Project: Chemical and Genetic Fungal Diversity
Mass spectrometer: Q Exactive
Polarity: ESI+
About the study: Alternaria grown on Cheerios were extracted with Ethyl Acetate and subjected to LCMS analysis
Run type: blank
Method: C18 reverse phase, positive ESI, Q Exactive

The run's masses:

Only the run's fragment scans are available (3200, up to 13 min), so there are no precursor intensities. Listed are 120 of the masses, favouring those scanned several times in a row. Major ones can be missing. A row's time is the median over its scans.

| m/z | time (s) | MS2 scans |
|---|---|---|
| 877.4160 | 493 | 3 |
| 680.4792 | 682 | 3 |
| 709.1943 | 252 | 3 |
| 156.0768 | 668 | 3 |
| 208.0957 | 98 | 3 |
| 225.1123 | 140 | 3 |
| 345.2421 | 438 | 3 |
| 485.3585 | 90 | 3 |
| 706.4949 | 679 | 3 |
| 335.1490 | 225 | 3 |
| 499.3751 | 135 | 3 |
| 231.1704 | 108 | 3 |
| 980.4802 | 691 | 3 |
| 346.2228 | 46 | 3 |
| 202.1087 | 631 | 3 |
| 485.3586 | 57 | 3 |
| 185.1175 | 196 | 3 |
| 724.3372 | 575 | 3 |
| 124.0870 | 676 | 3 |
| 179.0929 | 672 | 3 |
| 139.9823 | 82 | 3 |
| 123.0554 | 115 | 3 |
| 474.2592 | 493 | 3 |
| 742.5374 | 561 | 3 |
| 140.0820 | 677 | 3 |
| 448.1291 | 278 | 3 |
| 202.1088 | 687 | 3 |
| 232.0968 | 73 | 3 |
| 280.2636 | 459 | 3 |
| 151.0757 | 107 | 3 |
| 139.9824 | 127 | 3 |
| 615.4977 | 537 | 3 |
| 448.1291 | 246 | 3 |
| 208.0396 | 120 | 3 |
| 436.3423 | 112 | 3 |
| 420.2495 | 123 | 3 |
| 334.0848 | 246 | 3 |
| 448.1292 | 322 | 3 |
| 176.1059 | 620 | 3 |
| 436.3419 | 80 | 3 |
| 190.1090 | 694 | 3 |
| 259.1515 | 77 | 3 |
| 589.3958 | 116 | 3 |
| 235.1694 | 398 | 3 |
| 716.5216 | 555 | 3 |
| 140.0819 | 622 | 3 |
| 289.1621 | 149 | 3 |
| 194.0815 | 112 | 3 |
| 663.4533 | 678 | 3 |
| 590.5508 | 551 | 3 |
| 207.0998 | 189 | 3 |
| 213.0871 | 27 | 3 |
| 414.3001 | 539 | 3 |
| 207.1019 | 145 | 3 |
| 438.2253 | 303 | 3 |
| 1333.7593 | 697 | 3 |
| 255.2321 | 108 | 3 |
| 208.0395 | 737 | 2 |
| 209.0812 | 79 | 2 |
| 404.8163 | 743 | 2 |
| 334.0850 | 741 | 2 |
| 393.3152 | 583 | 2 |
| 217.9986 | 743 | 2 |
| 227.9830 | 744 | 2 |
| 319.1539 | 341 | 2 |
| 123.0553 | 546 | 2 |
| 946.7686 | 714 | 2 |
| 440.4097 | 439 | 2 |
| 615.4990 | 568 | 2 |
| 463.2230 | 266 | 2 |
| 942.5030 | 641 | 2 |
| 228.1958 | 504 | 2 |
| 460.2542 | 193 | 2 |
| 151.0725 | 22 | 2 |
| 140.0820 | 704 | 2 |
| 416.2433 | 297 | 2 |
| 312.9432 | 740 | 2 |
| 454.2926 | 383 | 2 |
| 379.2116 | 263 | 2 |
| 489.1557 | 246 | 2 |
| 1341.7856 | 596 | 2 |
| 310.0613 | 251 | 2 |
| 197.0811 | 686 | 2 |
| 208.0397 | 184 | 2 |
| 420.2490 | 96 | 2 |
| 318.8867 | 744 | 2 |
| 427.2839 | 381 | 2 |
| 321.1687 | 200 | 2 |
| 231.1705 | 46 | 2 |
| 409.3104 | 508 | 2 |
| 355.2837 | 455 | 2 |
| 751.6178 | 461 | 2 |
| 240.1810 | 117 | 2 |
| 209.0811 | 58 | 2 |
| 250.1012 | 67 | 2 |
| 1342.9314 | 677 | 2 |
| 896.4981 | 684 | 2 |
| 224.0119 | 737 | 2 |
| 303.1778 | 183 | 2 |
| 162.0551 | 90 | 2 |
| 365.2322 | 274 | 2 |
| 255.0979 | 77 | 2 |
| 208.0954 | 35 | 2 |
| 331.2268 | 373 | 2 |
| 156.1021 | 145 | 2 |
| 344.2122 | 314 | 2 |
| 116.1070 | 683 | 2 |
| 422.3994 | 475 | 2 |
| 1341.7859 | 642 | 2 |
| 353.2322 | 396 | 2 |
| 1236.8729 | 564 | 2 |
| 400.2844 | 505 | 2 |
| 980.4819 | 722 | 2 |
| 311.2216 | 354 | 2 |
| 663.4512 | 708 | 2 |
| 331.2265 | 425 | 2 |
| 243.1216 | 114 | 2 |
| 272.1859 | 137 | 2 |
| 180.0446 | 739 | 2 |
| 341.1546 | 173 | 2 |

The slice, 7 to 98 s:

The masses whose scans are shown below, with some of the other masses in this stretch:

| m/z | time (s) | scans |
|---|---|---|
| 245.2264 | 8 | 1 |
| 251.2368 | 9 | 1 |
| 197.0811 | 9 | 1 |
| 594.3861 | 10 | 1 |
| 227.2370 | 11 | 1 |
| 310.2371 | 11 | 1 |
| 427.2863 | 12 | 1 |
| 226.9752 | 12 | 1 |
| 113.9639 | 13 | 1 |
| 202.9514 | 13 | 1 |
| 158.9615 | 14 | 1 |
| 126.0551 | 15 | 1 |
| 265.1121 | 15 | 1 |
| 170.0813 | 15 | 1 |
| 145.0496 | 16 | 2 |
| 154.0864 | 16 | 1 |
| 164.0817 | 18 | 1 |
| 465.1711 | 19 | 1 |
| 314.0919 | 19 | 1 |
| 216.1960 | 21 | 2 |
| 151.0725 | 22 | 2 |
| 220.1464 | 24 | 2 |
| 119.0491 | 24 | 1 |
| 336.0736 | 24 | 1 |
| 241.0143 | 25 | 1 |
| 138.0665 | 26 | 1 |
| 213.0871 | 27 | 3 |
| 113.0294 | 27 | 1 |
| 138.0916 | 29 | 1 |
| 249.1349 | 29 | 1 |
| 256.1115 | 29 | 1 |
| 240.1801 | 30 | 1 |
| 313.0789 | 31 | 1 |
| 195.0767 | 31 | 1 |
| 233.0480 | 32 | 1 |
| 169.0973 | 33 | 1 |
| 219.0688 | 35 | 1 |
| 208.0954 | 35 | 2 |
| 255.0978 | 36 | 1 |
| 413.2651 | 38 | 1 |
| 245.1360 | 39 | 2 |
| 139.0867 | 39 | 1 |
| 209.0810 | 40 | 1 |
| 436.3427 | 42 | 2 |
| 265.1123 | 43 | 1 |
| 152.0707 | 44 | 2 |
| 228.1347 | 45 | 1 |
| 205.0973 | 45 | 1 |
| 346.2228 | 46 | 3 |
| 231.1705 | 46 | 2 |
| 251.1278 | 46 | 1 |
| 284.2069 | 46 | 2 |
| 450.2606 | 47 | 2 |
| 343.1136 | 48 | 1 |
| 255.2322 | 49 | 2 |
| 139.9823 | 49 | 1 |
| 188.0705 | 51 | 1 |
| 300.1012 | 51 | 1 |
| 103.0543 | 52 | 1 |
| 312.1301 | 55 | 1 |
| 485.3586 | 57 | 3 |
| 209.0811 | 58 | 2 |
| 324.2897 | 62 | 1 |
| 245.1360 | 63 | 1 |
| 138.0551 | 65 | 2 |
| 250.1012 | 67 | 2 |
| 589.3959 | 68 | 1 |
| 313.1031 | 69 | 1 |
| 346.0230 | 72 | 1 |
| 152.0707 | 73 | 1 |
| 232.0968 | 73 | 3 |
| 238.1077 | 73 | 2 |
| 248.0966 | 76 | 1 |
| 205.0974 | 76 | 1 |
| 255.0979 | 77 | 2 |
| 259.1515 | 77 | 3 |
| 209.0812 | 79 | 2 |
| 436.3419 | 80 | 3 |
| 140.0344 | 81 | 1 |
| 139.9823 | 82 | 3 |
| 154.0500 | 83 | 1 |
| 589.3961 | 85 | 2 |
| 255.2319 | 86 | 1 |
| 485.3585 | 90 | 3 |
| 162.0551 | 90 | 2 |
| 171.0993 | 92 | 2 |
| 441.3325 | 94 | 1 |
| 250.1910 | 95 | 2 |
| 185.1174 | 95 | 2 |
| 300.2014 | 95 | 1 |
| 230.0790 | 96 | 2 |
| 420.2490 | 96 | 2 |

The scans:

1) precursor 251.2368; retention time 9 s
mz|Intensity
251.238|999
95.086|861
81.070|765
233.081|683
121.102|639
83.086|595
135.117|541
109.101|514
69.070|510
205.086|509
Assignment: Composition C17H31O+; not identified further.
Peak assignments:
  69.070 C5H9+ (C12H22O lost)
  81.070 C6H9+ (C11H22O lost)
  83.086 C6H11+ (C11H20O lost)
  95.086 C7H11+ (C10H20O lost)
  109.101 C8H13+ (C9H18O lost)
  121.102 C9H13+ (C8H18O lost)
  135.117 C10H15+ (C7H16O lost)
  251.238 precursor

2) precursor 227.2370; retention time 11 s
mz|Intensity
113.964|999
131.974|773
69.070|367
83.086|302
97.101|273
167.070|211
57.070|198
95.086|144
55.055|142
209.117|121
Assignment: Ion C15H31O+, likely [M+H]+ of C15H30O; structure open. Some main peaks are unassigned, so the spectrum may be mixed.

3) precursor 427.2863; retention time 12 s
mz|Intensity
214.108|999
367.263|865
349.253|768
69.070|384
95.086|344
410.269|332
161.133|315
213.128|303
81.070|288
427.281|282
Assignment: Composition C27H39O4+; not identified further.
Peak assignments:
  69.070 C5H9+
  81.070 C6H9+
  95.086 C7H11+
  161.133 C12H17+
  213.128 C15H17O+
  349.253 C25H33O+ (C2H6O3 lost)
  367.263 C25H35O2+ (C2H4O2 lost)
  427.281 precursor

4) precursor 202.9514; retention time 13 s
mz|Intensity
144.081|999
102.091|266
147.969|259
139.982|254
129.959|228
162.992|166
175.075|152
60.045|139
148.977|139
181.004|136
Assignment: Probably not a sample metabolite as such: iron adduct ion, FeC4H5NO5+.

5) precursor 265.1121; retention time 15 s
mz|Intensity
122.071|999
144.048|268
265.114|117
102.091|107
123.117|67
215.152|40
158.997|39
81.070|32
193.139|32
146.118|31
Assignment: Composition C12H17N4OS+; not identified further. Likely class: Diazines.
Peak assignments:
  102.091 C5H12NO+ (C7H5N3S lost)
  122.071 C6H8N3+ (C6H9NOS lost)
  123.117 C9H15+ (C3H2N4OS lost)
  144.048 C6H10NOS+ (C6H7N3 lost)
  265.114 precursor

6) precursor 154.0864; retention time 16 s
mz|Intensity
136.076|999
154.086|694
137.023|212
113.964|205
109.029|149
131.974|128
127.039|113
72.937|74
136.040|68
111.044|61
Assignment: Composition C8H12NO2+; not identified further. This scan alone may not settle the call.
Peak assignments:
  109.029 C6H5O2+ (C2H7N lost)
  111.044 C6H7O2+ (C2H5N lost)
  136.076 C8H10NO+ (H2O lost)
  154.086 precursor
Ranked candidates for C8H11NO2 [M+H]+:
  4-Deoxypyridoxine, Cc1ncc(CO)c(C)c1O: 22%
  Norfenefrine, NCC(O)c1cccc(O)c1: 17%
  not listed: 61%

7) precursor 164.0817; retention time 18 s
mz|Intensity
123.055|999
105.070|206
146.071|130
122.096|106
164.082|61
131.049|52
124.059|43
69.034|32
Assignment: Composition C8H10N3O+; not identified further.
Peak assignments:
  123.055 C6H7N2O+ (C2H3N lost)
  146.071 C8H8N3+ (H2O lost)
  164.082 precursor

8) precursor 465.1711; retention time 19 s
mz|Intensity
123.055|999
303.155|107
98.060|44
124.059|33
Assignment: Ranked ion formulas (unconfirmed): C18H29N2O12+ 0.70. The first would be C18H28N2O12 as [M+H]+. Assuming C18H29N2O12+: peaks explained: 303.155 C13H23N2O6+, 123.055 C6H7N2O+, 98.060 C5H8NO+.

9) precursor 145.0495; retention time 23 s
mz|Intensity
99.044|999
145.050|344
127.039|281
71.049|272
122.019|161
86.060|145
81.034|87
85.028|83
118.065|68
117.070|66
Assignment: Composition C6H9O4+; not identified further.
Peak assignments:
  71.049 C4H7O+ (C2H2O3 lost)
  81.034 C5H5O+ (CH2O2 + H2O lost)
  85.028 C4H5O2+ (C2H4O2 lost)
  99.044 C5H7O2+ (CH2O2 lost)
  127.039 C6H7O3+ (H2O lost)
  145.050 precursor

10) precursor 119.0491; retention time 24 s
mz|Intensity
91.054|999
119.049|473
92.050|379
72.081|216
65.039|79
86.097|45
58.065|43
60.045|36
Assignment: Ion formula probably C8H7O+. The call may need more than this one scan.
Peak assignments:
  65.039 C5H5+ (C3H2O lost)
  91.054 C7H7+ (CO lost)
  119.049 precursor

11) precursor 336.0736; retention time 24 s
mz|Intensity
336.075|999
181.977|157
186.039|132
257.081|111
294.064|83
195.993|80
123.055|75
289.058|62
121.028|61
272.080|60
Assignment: Ion C11H15N5NaO4S+, likely [M+Na]+ of C11H15N5O4S; structure open. Another ion of the same compound would help confirm this.
Peak assignments:
  121.028 C7H5O2+
  123.055 C6H7N2O+
  186.039 C6H5N5NaO+ (C5H10O3S lost)
  294.064 C9H13N5NaO3S+ (C2H2O lost)
  336.075 precursor

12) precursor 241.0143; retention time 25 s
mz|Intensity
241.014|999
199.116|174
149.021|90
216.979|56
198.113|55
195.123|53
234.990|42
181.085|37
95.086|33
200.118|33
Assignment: Composition C8H10NaO5S+; not identified further. Another ion of the same compound would help confirm this.

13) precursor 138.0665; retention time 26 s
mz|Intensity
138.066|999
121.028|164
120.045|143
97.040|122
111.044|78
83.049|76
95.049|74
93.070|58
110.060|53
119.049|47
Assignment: Ion formula probably C6H8N3O+. The call may need more than this one scan.

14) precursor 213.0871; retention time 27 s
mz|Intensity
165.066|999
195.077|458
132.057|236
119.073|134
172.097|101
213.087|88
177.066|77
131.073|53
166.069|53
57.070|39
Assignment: Level 2: C9H12N2O4 | [M+H]+ | NC(CO)C(O)c1ccc([N+](=O)[O-])cc1.
Peak assignments:
  119.073 C8H9N+•
  165.066 C8H9N2O2+ (CH4O2 lost)
  177.066 C9H9N2O2+ (2 H2O lost)
  195.077 C9H11N2O3+ (H2O lost)
  213.087 precursor

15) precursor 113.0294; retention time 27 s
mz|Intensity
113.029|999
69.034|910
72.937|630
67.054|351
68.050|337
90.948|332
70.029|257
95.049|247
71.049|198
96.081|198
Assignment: Small ions: 68.050 C4H6N+, 67.054 C5H7+.

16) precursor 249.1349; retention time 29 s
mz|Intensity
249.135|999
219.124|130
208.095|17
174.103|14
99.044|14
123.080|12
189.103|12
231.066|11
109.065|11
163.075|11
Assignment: Losses from the precursor: CH2O to 219.124, C2H5NO2 to 174.103. Ranked ion formulas (unconfirmed): C12H17N4O2+ 0.89. Assuming C12H17N4O2+: fragment formulas: 219.124 C11H15N4O+, 189.103 C11H13N2O+, 174.103 C10H12N3+, 163.075 C10H11O2+, 109.065 C7H9O+, 99.044 C5H7O2+.

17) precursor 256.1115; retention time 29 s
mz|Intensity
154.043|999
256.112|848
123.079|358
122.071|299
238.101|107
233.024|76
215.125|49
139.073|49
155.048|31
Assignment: Ion C11H18N3O2S+, likely [M+H]+ of C11H17N3O2S; structure open. Likely class: Diazines.
Peak assignments:
  122.071 C6H8N3+ (C5H10O2S lost)
  123.079 C6H9N3+•
  154.043 C6H8N3S+ (C5H10O2 lost)
  238.101 C11H16N3OS+ (H2O lost)
  256.112 precursor

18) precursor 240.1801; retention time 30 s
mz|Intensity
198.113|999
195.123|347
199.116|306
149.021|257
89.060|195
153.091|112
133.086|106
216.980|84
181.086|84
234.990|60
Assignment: Ion formula probably C10H26NO5+. This scan alone may not settle the call. Some main peaks are unassigned, so the spectrum may be mixed.

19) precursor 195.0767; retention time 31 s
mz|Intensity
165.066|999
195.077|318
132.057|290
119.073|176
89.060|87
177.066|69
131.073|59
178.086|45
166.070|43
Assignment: Elutes with scan 14, and the two masses fit one molecule, C9H12N2O4, as [M+H]+ there and [M+H-H2O]+ here. The ion is then C9H11N2O3+.
Peak assignments:
  119.073 C8H9N+•
  165.066 C8H9N2O2+ (CH2O lost)
  177.066 C9H9N2O2+ (H2O lost)
  195.077 precursor

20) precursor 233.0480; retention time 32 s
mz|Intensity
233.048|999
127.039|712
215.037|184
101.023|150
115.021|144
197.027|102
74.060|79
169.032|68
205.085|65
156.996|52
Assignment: Ion formula probably C9H13O5S+.
Peak assignments:
  101.023 C4H5O3+ (C5H8O2S lost)
  115.021 C5H7OS+ (C4H6O4 lost)
  127.039 C6H7O3+ (C3H6O2S lost)
  156.996 C6H5O3S+ (C3H8O2 lost)
  169.032 C8H9O2S+ (CH2O2 + H2O lost)
  197.027 C9H9O3S+ (2 H2O lost)
  215.037 C9H11O4S+ (H2O lost)
  233.048 precursor

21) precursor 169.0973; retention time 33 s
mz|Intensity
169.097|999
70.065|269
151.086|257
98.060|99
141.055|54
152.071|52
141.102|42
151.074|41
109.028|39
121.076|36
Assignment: Composition C8H13N2O2+; not identified further.
Peak assignments:
  70.065 C4H8N+ (C4H5NO2 lost)
  98.060 C5H8NO+ (C3H5NO lost)
  109.028 C6H5O2+ (C2H8N2 lost)
  121.076 C7H9N2+ (CH4O2 lost)
  141.102 C7H13N2O+ (CO lost)
  151.086 C8H11N2O+ (H2O lost)
  152.071 C8H10NO2+ (NH3 lost)
  169.097 precursor

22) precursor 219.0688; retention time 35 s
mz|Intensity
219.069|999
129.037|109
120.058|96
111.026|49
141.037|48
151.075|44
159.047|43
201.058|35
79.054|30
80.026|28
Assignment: Ion formula probably C9H15O4S+.
Peak assignments:
  79.054 C6H7+ (C3H8O4S lost)
  80.026 C5H4O+•
  111.026 C6H7S+ (C3H8O4 lost)
  120.058 C8H8O+•
  129.037 C6H9OS+ (C3H6O3 lost)
  141.037 C7H9OS+ (C2H6O3 lost)
  151.075 C9H11O2+
  159.047 C7H11O2S+ (C2H4O2 lost)
  201.058 C9H13O3S+ (H2O lost)
  219.069 precursor

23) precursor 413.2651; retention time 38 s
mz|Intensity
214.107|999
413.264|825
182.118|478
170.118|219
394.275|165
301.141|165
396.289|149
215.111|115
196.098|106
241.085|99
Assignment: Composition C24H38NaO4+; not identified further. This scan alone may not settle the call. Some main peaks are unassigned, so the spectrum may be mixed.

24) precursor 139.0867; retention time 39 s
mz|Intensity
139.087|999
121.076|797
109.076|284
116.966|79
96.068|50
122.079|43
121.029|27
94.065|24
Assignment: Ion C7H11N2O+, likely [M+H]+ of C7H10N2O; structure open.
Peak assignments:
  109.076 C6H9N2+ (CH2O lost)
  121.076 C7H9N2+ (H2O lost)
  139.087 precursor
Ranked candidates for C7H10N2O [M+H]+:
  2-(3-methylpyrazin-2-yl)ethanol, Cc1nccnc1CCO: 30%
  2-(6-methylpyrazin-2-yl)ethanol, Cc1cncc(CCO)n1: 21%
  2-(5-methylpyrazin-2-yl)ethanol, Cc1cnc(CCO)cn1: 5%
  3-(2-methyl-1H-imidazol-5-yl)prop-2-en-1-ol, Cc1ncc(C=CCO)[nH]1: 3%
  not listed: 41%

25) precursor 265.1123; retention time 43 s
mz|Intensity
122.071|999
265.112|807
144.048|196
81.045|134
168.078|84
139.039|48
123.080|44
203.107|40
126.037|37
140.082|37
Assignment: Composition C12H17N4OS+; not identified further. Likely class: Diazines.
Peak assignments:
  81.045 C4H5N2+ (C8H12N2OS lost)
  122.071 C6H8N3+ (C6H9NOS lost)
  123.080 C8H11O+ (C4H6N4S lost)
  144.048 C6H10NOS+ (C6H7N3 lost)
  265.112 precursor

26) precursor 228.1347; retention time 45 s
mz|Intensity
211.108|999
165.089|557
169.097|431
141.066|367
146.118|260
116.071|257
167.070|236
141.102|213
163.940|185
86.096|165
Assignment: Ion formula probably C10H18N3O3+.
Peak assignments:
  86.096 C5H12N+ (C5H6N2O3 lost)
  116.071 C5H10NO2+ (C5H8N2O lost)
  141.066 C6H9N2O2+ (C4H9NO lost)
  141.102 C7H13N2O+ (C3H5NO2 lost)
  146.118 C7H16NO2+ (C3H2N2O lost)
  167.070 C9H11O3+ (CH7N3 lost)
  169.097 C8H13N2O2+ (C2H5NO lost)
  211.108 C10H15N2O3+ (NH3 lost)

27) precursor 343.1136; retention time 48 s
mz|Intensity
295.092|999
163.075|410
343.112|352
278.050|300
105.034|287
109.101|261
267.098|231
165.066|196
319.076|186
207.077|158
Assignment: Ion formula probably C14H19N2O8+.
Peak assignments:
  105.034 C7H5O+
  109.101 C8H13+
  163.075 C10H11O2+ (C4H8N2O6 lost)
  165.066 C8H9N2O2+ (C6H10O6 lost)
  207.077 C10H11N2O3+ (C4H8O5 lost)
  267.098 C12H15N2O5+ (C2H4O3 lost)
  295.092 C13H15N2O6+ (CH4O2 lost)
  343.112 precursor

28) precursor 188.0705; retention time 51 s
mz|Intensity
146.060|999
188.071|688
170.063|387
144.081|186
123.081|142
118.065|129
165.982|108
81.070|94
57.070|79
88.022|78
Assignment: Composition C11H10NO2+; not identified further.
Peak assignments:
  118.065 C8H8N+ (C3H2O2 lost)
  144.081 C10H10N+ (CO2 lost)
  146.060 C9H8NO+ (C2H2O lost)
  188.071 precursor

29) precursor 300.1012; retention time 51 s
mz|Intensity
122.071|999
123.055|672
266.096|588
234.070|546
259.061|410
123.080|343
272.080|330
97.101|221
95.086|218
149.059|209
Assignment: Ranked ion formulas (unconfirmed): C12H18N3O4S+ 0.58. The first would be C12H17N3O4S as [M+H]+. Assuming C12H18N3O4S+: peaks explained: 234.070 C11H12N3OS+, 149.059 C9H9O2+, 123.080 C8H11O+, 123.055 C6H7N2O+, 122.071 C6H8N3+, 97.101 C7H13+, 95.086 C7H11+.

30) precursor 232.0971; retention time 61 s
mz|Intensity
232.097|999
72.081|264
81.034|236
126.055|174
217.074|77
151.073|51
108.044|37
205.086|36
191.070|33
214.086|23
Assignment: Ion C13H14NO3+, likely [M+H]+ of C13H13NO3; structure open.
Peak assignments:
  81.034 C5H5O+ (C8H9NO2 lost)
  108.044 C6H6NO+ (C7H8O2 lost)
  126.055 C6H8NO2+ (C7H6O lost)
  191.070 C11H11O3+ (C2H3N lost)
  205.086 C12H13O3+ (HCN lost)
  214.086 C13H12NO2+ (H2O lost)
  217.074 C12H11NO3+•
  232.097 precursor

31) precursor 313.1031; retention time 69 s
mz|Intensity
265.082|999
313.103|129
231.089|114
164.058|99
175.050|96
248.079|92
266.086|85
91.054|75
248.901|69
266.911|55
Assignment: Formula only (level 4): C13H16N2O7, [M+H]+.
Peak assignments:
  91.054 C7H7+
  175.050 C9H7N2O2+ (C4H10O5 lost)
  265.082 C12H13N2O5+ (CH4O2 lost)
  313.103 precursor

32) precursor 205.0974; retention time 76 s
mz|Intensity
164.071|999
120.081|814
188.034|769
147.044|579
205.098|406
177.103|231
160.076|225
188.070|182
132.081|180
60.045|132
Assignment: Composition C11H13N2O2+; not identified further.
Peak assignments:
  60.045 C2H6NO+ (C9H7NO lost)
  120.081 C8H10N+ (C3H3NO2 lost)
  132.081 C9H10N+ (C2H3NO2 lost)
  147.044 C9H7O2+ (C2H6N2 lost)
  160.076 C10H10NO+ (CH3NO lost)
  164.071 C9H10NO2+ (C2H3N lost)
  177.103 C10H13N2O+ (CO lost)
  188.070 C11H10NO2+ (NH3 lost)
  205.098 precursor

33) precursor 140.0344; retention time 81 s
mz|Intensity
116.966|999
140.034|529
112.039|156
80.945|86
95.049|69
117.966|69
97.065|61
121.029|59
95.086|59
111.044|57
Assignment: Composition C6H6NO3+; not identified further. Possibly formed in the source.

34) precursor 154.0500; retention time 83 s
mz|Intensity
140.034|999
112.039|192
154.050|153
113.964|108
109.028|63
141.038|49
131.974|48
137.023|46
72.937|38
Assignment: Ion C7H8NO3+, likely [M+H]+ of C7H7NO3; structure open.
Peak assignments:
  109.028 C6H5O2+ (CH3NO lost)
  112.039 C5H6NO2+ (C2H2O lost)
  137.023 C7H5O3+ (NH3 lost)
  140.034 C6H6NO3+ (CH2 lost)
  154.050 precursor

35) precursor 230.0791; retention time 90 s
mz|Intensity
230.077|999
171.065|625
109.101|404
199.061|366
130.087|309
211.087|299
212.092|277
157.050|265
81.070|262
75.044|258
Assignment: Small ions: 171.065 C8H11O4+, 157.050 C7H9O4+, 130.087 C6H12NO2+, 81.070 C6H9+, 75.044 C3H7O2+.

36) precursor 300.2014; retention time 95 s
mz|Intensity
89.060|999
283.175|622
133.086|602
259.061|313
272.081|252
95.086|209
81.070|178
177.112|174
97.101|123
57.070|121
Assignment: [M+NH4]+ of C12H26O7; a weak lead is Hexaethylene glycol, OCCOCCOCCOCCOCCOCCO or something close to it.
Peak assignments:
  57.070 C4H9+
  81.070 C6H9+
  89.060 C4H9O2+
  95.086 C7H11+
  97.101 C7H13+
  133.086 C6H13O3+
  283.175 C12H27O7+ (NH3 lost)
Ranked candidates for C12H26O7 [M+NH4]+:
  Hexaethylene glycol, OCCOCCOCCOCCOCCOCCO: 23%
  not listed: 77%

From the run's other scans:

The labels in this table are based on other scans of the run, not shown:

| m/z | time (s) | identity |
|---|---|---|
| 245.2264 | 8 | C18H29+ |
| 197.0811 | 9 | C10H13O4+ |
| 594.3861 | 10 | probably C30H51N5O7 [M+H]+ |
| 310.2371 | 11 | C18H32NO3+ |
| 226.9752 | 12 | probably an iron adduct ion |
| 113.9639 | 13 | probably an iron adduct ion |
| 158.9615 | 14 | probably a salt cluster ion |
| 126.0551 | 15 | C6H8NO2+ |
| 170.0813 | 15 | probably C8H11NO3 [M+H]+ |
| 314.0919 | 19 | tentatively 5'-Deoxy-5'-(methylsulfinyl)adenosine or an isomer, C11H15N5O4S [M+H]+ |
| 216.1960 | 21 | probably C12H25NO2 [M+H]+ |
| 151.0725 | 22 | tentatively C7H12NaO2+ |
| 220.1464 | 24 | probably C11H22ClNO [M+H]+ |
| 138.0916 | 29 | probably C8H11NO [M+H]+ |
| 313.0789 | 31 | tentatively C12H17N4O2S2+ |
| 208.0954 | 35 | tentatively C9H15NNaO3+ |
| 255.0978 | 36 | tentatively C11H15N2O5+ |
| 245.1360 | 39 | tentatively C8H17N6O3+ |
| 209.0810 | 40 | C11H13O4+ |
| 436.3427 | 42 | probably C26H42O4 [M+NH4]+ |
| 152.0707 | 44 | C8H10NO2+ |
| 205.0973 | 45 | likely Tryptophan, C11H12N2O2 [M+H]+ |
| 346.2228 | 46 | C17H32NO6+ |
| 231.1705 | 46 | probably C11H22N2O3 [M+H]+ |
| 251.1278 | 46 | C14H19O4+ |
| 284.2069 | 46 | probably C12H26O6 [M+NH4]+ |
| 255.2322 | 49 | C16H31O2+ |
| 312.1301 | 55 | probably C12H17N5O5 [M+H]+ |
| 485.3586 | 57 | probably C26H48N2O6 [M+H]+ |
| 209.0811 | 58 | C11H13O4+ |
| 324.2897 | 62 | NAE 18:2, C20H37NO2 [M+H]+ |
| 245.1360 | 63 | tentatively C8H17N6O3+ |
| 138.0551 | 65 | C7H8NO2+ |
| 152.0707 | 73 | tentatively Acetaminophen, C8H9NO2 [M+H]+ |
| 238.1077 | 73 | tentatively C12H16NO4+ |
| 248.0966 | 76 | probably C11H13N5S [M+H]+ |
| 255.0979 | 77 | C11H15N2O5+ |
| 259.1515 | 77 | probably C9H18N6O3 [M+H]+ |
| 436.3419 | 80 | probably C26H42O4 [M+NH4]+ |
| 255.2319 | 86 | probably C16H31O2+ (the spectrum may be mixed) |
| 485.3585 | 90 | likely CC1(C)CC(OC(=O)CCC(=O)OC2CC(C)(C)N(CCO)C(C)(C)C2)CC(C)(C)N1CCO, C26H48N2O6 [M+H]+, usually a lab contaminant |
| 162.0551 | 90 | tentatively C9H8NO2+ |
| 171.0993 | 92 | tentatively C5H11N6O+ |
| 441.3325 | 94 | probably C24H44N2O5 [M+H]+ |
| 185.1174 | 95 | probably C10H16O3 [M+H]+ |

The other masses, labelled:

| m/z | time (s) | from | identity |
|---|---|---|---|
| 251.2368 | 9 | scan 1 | C17H31O+ |
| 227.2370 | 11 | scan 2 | probably C15H30O [M+H]+ (the spectrum may be mixed) |
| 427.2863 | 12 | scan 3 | C27H39O4+ |
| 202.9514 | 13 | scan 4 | probably an iron adduct ion |
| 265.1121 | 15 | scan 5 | C12H17N4OS+ |
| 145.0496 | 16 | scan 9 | C6H9O4+ |
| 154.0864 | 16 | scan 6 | probably C8H12NO2+ |
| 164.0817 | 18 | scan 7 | C8H10N3O+ |
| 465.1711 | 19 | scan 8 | no label |
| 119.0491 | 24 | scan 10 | tentatively C8H7O+ |
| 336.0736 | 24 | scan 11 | probably C11H15N5O4S [M+Na]+ |
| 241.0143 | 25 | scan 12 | probably C8H10NaO5S+ |
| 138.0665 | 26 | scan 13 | tentatively C6H8N3O+ |
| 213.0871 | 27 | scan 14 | putatively NC(CO)C(O)c1ccc([N+](=O)[O-])cc1, C9H12N2O4 [M+H]+ |
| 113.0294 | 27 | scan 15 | no label |
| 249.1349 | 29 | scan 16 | no label |
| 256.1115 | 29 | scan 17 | probably C11H17N3O2S [M+H]+ |
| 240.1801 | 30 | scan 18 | tentatively C10H26NO5+ (the spectrum may be mixed) |
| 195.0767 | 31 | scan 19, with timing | probably [M+H-H2O]+ of the molecule that gives 213.0871 (putatively NC(CO)C(O)c1ccc([N+](=O)[O-])cc1) |
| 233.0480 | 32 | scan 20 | tentatively C9H13O5S+ |
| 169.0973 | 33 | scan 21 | C8H13N2O2+ |
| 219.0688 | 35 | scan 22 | tentatively C9H15O4S+ |
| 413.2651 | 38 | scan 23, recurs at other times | probably C24H38NaO4+ (the spectrum may be mixed) (perhaps background, or a peak's tail) |
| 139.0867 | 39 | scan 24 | probably C7H10N2O [M+H]+ |
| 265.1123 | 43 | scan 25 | C12H17N4OS+ |
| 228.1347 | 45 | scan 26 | tentatively C10H18N3O3+ |
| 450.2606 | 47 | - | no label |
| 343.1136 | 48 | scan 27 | tentatively C14H19N2O8+ |
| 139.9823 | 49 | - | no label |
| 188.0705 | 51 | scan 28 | C11H10NO2+ |
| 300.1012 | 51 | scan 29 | no label |
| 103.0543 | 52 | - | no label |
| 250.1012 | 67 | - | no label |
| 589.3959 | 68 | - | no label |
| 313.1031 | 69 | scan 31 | probably C13H16N2O7 [M+H]+ |
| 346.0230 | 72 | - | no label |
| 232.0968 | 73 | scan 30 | probably C13H13NO3 [M+H]+ |
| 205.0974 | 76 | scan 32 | C11H13N2O2+ |
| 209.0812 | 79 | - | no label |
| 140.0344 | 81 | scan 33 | probably C6H6NO3+ |
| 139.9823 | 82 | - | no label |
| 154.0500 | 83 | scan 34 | probably C7H7NO3 [M+H]+ |
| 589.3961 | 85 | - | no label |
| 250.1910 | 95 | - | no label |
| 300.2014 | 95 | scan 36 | tentatively Hexaethylene glycol or an isomer, C12H26O7 [M+NH4]+, usually a lab contaminant |
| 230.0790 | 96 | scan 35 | no label |
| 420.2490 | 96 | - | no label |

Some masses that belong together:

- At 27 s, 2 masses probably come from one molecule, putatively NC(CO)C(O)c1ccc([N+](=O)[O-])cc1 (C9H12N2O4): 213.0871 [M+H]+ and 195.0767 [M+H-H2O]+.